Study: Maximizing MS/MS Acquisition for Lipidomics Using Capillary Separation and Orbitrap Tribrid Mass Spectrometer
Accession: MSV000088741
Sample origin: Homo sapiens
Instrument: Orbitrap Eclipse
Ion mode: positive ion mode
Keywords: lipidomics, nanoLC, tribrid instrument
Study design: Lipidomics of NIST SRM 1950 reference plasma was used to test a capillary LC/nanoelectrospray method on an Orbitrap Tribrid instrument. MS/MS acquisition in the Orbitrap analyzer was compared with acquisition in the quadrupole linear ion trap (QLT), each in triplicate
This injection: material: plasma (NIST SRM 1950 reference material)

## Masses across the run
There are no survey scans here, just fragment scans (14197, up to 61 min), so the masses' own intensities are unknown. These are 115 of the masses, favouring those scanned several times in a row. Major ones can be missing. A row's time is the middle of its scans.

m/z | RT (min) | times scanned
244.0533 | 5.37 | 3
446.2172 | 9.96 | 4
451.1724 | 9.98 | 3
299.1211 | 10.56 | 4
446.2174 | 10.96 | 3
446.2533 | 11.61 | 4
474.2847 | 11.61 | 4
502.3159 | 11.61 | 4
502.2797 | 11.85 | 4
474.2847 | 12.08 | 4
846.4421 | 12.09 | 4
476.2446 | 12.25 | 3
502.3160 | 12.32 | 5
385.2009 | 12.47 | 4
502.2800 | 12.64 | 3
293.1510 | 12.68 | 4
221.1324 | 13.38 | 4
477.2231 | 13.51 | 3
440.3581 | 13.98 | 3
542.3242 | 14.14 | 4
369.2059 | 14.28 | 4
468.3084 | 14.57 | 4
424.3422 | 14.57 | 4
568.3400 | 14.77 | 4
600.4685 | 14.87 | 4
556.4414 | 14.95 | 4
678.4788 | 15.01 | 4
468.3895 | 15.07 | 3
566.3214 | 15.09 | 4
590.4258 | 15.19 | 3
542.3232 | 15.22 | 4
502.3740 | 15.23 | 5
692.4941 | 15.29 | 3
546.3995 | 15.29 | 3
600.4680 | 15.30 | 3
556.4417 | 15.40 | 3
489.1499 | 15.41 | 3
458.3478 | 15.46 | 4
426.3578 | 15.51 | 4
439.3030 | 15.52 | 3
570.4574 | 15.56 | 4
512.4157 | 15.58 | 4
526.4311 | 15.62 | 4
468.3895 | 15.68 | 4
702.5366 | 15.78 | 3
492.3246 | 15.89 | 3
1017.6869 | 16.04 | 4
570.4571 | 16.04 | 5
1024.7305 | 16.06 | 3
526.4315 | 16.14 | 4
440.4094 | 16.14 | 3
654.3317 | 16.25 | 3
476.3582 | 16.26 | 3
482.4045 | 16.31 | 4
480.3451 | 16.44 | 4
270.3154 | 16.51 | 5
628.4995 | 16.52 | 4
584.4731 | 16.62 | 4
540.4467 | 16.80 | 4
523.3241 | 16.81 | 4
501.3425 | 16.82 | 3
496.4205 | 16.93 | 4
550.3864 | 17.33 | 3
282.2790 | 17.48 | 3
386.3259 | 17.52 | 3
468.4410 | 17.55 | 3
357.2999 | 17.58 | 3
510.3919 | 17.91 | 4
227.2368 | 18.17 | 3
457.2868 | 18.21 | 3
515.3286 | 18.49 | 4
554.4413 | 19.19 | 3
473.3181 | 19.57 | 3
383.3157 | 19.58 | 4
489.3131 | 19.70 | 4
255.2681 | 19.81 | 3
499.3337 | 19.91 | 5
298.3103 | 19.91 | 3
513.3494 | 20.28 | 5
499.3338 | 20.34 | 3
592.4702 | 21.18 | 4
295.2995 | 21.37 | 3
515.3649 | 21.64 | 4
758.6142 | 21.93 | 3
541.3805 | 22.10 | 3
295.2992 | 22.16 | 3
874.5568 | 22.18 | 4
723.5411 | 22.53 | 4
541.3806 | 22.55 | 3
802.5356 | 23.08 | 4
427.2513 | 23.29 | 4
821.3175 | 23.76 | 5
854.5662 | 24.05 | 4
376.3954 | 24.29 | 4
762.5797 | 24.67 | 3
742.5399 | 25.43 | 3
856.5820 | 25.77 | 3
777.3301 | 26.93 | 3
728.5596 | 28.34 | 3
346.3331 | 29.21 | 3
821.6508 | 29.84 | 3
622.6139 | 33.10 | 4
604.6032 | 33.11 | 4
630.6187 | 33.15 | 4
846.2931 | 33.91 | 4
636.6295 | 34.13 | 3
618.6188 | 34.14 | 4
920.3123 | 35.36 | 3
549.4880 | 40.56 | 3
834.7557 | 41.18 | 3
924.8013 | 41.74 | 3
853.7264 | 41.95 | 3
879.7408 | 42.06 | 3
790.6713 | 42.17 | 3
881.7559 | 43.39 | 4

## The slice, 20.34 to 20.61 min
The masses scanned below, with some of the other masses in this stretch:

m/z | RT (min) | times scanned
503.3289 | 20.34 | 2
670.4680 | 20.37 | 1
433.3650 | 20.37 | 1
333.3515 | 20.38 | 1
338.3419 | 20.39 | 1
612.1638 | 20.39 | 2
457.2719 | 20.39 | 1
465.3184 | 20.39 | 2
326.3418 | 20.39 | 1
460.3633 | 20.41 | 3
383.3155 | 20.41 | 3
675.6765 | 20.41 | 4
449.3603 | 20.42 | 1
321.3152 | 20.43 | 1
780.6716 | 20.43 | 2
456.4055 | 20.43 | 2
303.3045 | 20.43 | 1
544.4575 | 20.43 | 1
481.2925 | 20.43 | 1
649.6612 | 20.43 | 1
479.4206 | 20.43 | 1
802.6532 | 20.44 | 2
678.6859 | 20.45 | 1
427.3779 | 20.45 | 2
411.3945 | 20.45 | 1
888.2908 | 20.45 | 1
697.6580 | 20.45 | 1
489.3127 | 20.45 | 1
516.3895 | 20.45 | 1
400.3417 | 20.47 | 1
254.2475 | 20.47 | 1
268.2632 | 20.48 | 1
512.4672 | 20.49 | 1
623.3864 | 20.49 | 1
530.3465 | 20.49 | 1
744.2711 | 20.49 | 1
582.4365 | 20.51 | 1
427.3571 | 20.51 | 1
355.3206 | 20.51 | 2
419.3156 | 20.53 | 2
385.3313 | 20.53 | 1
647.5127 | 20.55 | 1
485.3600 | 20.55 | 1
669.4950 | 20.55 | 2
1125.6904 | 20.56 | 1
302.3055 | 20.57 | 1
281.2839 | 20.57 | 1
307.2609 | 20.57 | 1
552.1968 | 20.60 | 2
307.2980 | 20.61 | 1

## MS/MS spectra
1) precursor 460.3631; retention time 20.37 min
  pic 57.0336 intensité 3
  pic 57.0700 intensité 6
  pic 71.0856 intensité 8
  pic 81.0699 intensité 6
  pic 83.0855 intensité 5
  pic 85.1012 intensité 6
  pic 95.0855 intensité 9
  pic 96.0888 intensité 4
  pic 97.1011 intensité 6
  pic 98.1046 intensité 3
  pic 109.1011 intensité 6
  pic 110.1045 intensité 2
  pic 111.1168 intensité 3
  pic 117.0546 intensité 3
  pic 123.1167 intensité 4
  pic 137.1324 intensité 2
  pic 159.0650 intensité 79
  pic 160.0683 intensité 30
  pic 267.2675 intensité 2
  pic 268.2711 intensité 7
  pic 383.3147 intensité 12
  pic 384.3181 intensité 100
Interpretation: Peaks explained: 383.3147 C23H43O4+, 159.0650 C7H11O4+. The ion is C25H50NO6+. Much of the strong signal is not assigned to this ion.

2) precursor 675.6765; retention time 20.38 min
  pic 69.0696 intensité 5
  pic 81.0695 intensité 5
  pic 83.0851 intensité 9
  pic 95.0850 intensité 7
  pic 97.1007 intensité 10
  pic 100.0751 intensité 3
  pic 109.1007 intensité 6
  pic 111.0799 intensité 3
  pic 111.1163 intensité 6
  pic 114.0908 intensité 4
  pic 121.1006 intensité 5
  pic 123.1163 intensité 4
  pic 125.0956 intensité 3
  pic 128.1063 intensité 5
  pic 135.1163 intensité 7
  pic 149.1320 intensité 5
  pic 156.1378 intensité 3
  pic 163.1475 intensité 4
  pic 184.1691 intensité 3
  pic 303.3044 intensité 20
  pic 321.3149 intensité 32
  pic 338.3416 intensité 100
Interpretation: The ion is C44H87N2O2+. This scan alone may not settle the call.

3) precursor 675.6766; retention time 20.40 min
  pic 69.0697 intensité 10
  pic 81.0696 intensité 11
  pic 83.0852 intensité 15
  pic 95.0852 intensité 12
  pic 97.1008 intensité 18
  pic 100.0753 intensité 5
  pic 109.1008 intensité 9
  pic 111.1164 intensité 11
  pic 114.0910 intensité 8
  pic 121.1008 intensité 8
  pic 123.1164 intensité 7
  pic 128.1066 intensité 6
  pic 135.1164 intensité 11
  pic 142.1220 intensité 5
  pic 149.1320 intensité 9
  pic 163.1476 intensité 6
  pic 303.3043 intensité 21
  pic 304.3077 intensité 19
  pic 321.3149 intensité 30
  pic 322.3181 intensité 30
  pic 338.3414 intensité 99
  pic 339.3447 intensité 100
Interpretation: Assigned product ions: 338.3414 C22H44NO+, 321.3149 C22H41O+, 303.3043 C22H39+, 97.1008 C7H13+. The ion is C44H87N2O2+. Likely class: Fatty Acyls.

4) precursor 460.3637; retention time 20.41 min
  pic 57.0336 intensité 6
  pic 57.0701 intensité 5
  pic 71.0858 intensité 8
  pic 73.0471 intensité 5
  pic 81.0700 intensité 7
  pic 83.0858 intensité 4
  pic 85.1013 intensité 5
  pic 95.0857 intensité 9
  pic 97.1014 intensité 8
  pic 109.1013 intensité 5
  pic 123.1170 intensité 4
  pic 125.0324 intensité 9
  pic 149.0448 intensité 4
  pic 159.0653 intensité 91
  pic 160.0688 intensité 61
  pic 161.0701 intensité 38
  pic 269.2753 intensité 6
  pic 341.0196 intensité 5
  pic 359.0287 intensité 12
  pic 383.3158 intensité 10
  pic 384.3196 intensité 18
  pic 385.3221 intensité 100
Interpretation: Fragment formulas: 383.3158 C23H43O4+, 159.0653 C7H11O4+. The ion is C25H50NO6+.

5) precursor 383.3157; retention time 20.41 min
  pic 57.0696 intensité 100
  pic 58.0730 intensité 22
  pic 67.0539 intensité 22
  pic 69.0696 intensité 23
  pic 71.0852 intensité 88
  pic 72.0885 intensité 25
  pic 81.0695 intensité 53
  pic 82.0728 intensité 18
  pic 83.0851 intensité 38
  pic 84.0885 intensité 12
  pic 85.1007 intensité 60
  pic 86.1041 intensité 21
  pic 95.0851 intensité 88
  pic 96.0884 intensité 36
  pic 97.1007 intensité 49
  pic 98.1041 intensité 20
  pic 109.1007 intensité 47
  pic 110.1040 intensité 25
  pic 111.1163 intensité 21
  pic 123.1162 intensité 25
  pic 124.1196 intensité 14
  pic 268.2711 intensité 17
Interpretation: C23H43O4+; most likely C23H44O5 as [M+H-H2O]+. No structure assigned. Likely class: Glycerolipids.

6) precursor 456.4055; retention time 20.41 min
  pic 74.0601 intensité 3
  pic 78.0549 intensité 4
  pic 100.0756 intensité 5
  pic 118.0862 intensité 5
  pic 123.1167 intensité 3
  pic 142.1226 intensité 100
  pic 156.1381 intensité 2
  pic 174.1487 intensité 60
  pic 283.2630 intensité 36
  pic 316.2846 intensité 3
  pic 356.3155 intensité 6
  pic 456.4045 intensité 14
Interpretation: Fragments: 356.3155 C21H42NO3+, 283.2630 C18H35O2+, 174.1487 C9H20NO2+, 142.1226 C8H16NO+, 118.0862 C5H12NO2+, 100.0756 C5H10NO+. Ion formula probably C27H54NO4+.

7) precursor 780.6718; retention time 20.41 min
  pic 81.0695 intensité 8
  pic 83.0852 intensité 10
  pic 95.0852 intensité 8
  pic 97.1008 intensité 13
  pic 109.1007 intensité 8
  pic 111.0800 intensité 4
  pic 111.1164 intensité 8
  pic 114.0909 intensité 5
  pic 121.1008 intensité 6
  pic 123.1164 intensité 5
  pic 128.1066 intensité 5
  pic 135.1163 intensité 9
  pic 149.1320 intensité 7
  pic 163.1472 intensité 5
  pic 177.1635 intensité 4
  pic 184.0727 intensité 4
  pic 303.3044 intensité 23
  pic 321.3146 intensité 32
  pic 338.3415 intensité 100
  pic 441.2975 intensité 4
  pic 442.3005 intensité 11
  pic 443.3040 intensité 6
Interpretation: Small ions: 135.1163 C10H15+, 111.1164 C8H15+, 97.1008 C7H13+, 83.0852 C6H11+, 81.0695 C6H9+.

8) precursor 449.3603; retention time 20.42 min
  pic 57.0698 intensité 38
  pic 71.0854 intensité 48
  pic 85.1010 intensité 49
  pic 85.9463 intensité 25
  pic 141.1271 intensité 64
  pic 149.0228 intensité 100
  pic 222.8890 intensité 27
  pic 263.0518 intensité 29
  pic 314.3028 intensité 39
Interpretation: The ion is C26H50NaO4+. Another ion of the same compound would help confirm this.

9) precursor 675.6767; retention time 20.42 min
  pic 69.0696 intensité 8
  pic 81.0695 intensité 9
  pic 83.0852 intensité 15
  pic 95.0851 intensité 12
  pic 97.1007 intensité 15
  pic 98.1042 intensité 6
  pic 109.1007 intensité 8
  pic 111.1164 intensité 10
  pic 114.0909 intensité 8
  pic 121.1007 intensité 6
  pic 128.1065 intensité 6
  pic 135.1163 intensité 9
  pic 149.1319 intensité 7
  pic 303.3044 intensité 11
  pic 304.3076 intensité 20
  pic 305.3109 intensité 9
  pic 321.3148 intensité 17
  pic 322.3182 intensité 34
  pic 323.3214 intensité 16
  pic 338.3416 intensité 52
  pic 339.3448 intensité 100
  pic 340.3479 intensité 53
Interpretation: Assigned product ions: 338.3416 C22H44NO+, 321.3148 C22H41O+, 83.0852 C6H11+. The ion is C44H87N2O2+.

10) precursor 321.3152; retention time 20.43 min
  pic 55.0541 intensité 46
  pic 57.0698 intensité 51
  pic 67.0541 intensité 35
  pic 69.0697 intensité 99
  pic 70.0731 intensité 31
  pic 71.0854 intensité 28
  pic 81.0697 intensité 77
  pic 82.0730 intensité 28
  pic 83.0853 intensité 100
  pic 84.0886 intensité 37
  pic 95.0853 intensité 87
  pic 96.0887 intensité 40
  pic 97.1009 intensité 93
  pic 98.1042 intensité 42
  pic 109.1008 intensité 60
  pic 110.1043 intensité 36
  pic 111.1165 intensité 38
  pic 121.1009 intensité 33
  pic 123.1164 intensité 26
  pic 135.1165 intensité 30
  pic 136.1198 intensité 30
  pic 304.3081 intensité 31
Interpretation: Fragments: 109.1008 C8H13+, 97.1009 C7H13+, 95.0853 C7H11+, 83.0853 C6H11+, 81.0697 C6H9+, 69.0697 C5H9+. C22H41O+; most likely C22H42O2 as [M+H-H2O]+. No structure assigned. Likely class: Fatty Acyls.

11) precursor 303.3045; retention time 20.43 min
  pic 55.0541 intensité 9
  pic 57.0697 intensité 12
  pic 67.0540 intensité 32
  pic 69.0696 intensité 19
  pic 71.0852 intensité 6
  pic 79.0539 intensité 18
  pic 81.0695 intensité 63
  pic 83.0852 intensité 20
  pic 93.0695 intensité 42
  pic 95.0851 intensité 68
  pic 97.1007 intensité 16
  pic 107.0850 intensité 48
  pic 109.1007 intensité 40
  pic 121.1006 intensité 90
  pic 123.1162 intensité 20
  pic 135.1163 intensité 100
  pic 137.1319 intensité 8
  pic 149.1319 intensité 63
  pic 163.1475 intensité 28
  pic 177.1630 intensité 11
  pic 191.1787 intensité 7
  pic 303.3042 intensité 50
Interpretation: Comes out with scan 10, and together they fit one molecule, C22H42O2, as [M+H-H2O]+ there and [M+H-2H2O]+ here. So this ion is probably C22H39+.

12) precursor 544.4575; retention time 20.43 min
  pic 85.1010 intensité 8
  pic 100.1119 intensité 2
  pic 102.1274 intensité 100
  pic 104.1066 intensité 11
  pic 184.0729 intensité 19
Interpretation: Assigned ions: 104.1066 C5H14NO+, 102.1274 C6H16N+, 85.1010 C6H13+. Ion formula probably C31H62NO6+.

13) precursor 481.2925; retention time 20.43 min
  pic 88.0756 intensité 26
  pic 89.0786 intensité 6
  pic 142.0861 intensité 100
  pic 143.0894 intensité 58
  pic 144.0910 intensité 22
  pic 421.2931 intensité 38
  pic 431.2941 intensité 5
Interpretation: The ion is C25H46KO6+. Another ion of the same compound would help confirm this. Much of the strong signal is not assigned to this ion.

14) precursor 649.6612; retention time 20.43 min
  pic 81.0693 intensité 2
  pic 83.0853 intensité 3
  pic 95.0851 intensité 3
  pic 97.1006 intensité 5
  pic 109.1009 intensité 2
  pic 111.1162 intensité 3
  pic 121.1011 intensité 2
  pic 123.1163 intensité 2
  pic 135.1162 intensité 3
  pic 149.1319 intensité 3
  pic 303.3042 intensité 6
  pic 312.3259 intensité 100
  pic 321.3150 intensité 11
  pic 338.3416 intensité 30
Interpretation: Ion formula probably C42H85N2O2+.

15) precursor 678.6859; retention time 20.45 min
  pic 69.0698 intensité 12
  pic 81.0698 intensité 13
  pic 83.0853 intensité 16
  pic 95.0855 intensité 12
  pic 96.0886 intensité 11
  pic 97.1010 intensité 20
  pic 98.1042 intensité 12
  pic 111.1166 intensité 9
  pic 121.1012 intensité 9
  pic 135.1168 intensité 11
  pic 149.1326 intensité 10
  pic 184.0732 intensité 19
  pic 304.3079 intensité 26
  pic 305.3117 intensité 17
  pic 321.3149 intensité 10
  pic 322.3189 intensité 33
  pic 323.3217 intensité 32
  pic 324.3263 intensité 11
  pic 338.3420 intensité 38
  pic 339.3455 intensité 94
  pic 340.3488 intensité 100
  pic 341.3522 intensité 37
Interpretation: Small ions: 97.1010 C7H13+, 95.0855 C7H11+, 83.0853 C6H11+, 81.0698 C6H9+, 69.0698 C5H9+.

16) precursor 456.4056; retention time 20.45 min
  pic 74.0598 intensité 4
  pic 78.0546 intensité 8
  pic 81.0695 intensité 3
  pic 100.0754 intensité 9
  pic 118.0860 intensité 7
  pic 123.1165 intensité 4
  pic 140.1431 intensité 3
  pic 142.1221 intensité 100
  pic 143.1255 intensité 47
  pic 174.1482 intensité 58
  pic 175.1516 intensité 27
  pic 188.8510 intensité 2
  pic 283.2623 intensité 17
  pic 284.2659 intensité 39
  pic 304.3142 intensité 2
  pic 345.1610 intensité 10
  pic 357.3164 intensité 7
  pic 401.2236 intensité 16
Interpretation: Peaks explained: 283.2623 C18H35O2+, 174.1482 C9H20NO2+, 142.1221 C8H16NO+, 118.0860 C5H12NO2+, 100.0754 C5H10NO+, 78.0546 C2H8NO2+. Ion formula probably C27H54NO4+.

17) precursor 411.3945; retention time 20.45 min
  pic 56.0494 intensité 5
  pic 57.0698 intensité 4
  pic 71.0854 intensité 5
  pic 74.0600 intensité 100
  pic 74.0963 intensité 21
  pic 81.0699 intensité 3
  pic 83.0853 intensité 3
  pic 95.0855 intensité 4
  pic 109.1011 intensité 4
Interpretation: Assigned product ions: 74.0963 C4H12N+, 74.0600 C3H8NO+, 71.0854 C5H11+, 56.0494 C3H6N+. Ion formula probably C25H51N2O2+.

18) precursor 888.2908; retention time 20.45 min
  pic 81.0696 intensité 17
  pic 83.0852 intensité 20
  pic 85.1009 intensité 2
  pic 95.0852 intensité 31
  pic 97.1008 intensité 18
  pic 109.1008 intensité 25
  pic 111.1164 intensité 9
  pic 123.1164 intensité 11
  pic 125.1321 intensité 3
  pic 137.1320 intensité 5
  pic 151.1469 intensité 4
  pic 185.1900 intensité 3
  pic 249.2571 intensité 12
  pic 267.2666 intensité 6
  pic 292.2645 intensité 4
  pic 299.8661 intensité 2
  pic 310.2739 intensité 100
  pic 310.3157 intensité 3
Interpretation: Small ions: 109.1008 C8H13+, 97.1008 C7H13+, 95.0852 C7H11+, 83.0852 C6H11+, 81.0696 C6H9+.

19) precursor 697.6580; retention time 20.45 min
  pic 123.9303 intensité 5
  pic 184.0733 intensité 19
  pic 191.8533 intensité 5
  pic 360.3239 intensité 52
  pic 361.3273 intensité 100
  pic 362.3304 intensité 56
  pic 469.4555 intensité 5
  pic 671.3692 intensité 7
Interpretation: The ion is C44H86N2NaO2+. Another ion of the same compound would help confirm this.

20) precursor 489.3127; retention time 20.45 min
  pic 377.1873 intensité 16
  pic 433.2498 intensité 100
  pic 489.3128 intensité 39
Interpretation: Precursor loses C4H8 to 433.2498. C29H46O4P+; most likely C29H45O4P as [M+H]+. No structure assigned.
Structure candidates for C29H45O4P [M+H]+, most likely first:
  bis(2,4-ditert-butylphenyl) methyl phosphate, COP(=O)(Oc1ccc(C(C)(C)C)cc1C(C)(C)C)Oc1ccc(C(C)(C)C)cc1C(C)(C)C, p=19%
  something else, p=81%

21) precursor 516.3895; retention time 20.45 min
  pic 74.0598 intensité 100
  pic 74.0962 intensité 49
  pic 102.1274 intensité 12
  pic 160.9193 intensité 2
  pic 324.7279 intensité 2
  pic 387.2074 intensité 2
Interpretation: Small ions: 102.1274 C6H16N+, 74.0962 C4H12N+, 74.0598 C3H8NO+. Tentative formulas, best first: C28H54NO7+, score 0.78.

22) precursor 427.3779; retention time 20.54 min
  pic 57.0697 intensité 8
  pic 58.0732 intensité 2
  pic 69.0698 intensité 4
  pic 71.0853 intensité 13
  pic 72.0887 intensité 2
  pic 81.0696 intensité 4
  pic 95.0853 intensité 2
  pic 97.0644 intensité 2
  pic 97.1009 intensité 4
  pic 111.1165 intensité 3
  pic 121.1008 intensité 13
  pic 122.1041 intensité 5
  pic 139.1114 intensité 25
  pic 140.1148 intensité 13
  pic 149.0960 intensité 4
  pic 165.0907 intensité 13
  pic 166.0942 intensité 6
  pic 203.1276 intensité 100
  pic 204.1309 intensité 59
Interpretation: Assigned product ions: 203.1276 C10H19O4+, 139.1114 C9H15O+. C26H51O4+; most likely C26H50O4 as [M+H]+. No structure assigned. Likely class: Fatty Acyls.

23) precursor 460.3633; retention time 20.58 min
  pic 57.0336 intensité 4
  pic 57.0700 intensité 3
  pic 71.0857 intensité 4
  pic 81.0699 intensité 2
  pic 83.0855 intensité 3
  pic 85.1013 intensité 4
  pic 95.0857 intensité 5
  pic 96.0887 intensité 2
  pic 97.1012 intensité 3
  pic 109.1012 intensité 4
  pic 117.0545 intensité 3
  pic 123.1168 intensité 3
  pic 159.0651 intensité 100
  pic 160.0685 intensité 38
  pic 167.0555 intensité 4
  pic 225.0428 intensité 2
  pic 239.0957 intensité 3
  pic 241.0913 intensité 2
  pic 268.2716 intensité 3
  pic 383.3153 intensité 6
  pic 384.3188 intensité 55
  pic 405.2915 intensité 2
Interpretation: Assigned ions: 383.3153 C23H43O4+, 159.0651 C7H11O4+, 95.0857 C7H11+. C25H50NO6+; most likely C25H46O6 as [M+NH4]+. No structure assigned. Likely class: Glycerolipids.

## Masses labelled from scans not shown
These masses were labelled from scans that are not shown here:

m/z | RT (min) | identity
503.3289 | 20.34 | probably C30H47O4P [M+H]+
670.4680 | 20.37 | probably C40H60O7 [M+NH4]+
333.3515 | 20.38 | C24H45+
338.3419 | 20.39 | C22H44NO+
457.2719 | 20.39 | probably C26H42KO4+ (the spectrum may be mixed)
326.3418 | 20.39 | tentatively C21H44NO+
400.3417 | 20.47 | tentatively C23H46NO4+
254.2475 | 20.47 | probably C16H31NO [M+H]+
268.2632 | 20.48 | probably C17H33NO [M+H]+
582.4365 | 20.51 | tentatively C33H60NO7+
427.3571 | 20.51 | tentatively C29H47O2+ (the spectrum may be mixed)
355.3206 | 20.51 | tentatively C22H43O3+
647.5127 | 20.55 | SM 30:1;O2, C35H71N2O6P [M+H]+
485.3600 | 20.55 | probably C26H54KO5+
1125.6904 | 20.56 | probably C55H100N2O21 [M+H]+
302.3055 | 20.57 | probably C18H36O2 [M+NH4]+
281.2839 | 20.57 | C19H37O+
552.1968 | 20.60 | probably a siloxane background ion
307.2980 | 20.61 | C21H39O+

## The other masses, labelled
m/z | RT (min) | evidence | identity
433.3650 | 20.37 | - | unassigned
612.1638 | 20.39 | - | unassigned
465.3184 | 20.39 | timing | probably [M+Na]+ of the molecule that gives 460.3633 (C25H46O6)
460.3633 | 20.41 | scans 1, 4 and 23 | probably C25H46O6 [M+NH4]+
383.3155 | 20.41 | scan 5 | probably C23H44O5 [M+H-H2O]+
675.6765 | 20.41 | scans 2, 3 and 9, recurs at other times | probably C44H87N2O2+ (perhaps background, or a peak's tail)
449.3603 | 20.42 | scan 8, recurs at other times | probably C26H50NaO4+ (perhaps background, or a peak's tail)
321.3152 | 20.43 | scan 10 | probably C22H42O2 [M+H-H2O]+
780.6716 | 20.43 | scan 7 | unassigned
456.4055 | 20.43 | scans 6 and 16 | tentatively C27H54NO4+
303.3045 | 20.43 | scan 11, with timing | probably [M+H-2H2O]+ of the molecule that gives 321.3152 (C22H42O2)
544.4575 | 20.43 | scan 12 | tentatively C31H62NO6+
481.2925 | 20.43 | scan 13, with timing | probably [M+K]+ of the molecule that gives 460.3633 (C25H46O6)
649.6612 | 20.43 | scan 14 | tentatively C42H85N2O2+
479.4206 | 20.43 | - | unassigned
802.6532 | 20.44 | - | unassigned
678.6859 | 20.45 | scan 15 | unassigned
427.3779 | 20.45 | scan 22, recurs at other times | probably C26H50O4 [M+H]+ (perhaps background, or a peak's tail)
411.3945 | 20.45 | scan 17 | tentatively C25H51N2O2+
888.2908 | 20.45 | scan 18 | unassigned
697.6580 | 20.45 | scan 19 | probably C44H86N2NaO2+
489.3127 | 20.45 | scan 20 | probably C29H45O4P [M+H]+
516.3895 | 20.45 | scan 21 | unassigned
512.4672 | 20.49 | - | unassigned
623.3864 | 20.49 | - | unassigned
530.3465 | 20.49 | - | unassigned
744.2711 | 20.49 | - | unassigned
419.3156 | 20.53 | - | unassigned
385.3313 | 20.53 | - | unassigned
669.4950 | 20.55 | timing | probably [M+Na]+ of the molecule that gives 647.5127 (SM 30:1;O2)
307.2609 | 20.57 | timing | probably [M+Na]+ of the molecule that gives 302.3055 (C18H36O2)

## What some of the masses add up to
- At 20.41 min, 3 masses probably come from one molecule, C25H46O6: 460.3633 [M+NH4]+, 465.3184 [M+Na]+ and 481.2925 [M+K]+.
- At 20.43 min, 2 masses probably come from one molecule, C22H42O2: 321.3152 [M+H-H2O]+ and 303.3045 [M+H-2H2O]+.
- At 20.55 min, 2 masses probably come from one molecule, SM 30:1;O2 (C35H71N2O6P): 647.5127 [M+H]+ and 669.4950 [M+Na]+.
- At 20.57 min, 2 masses probably come from one molecule, C18H36O2: 302.3055 [M+NH4]+ and 307.2609 [M+Na]+.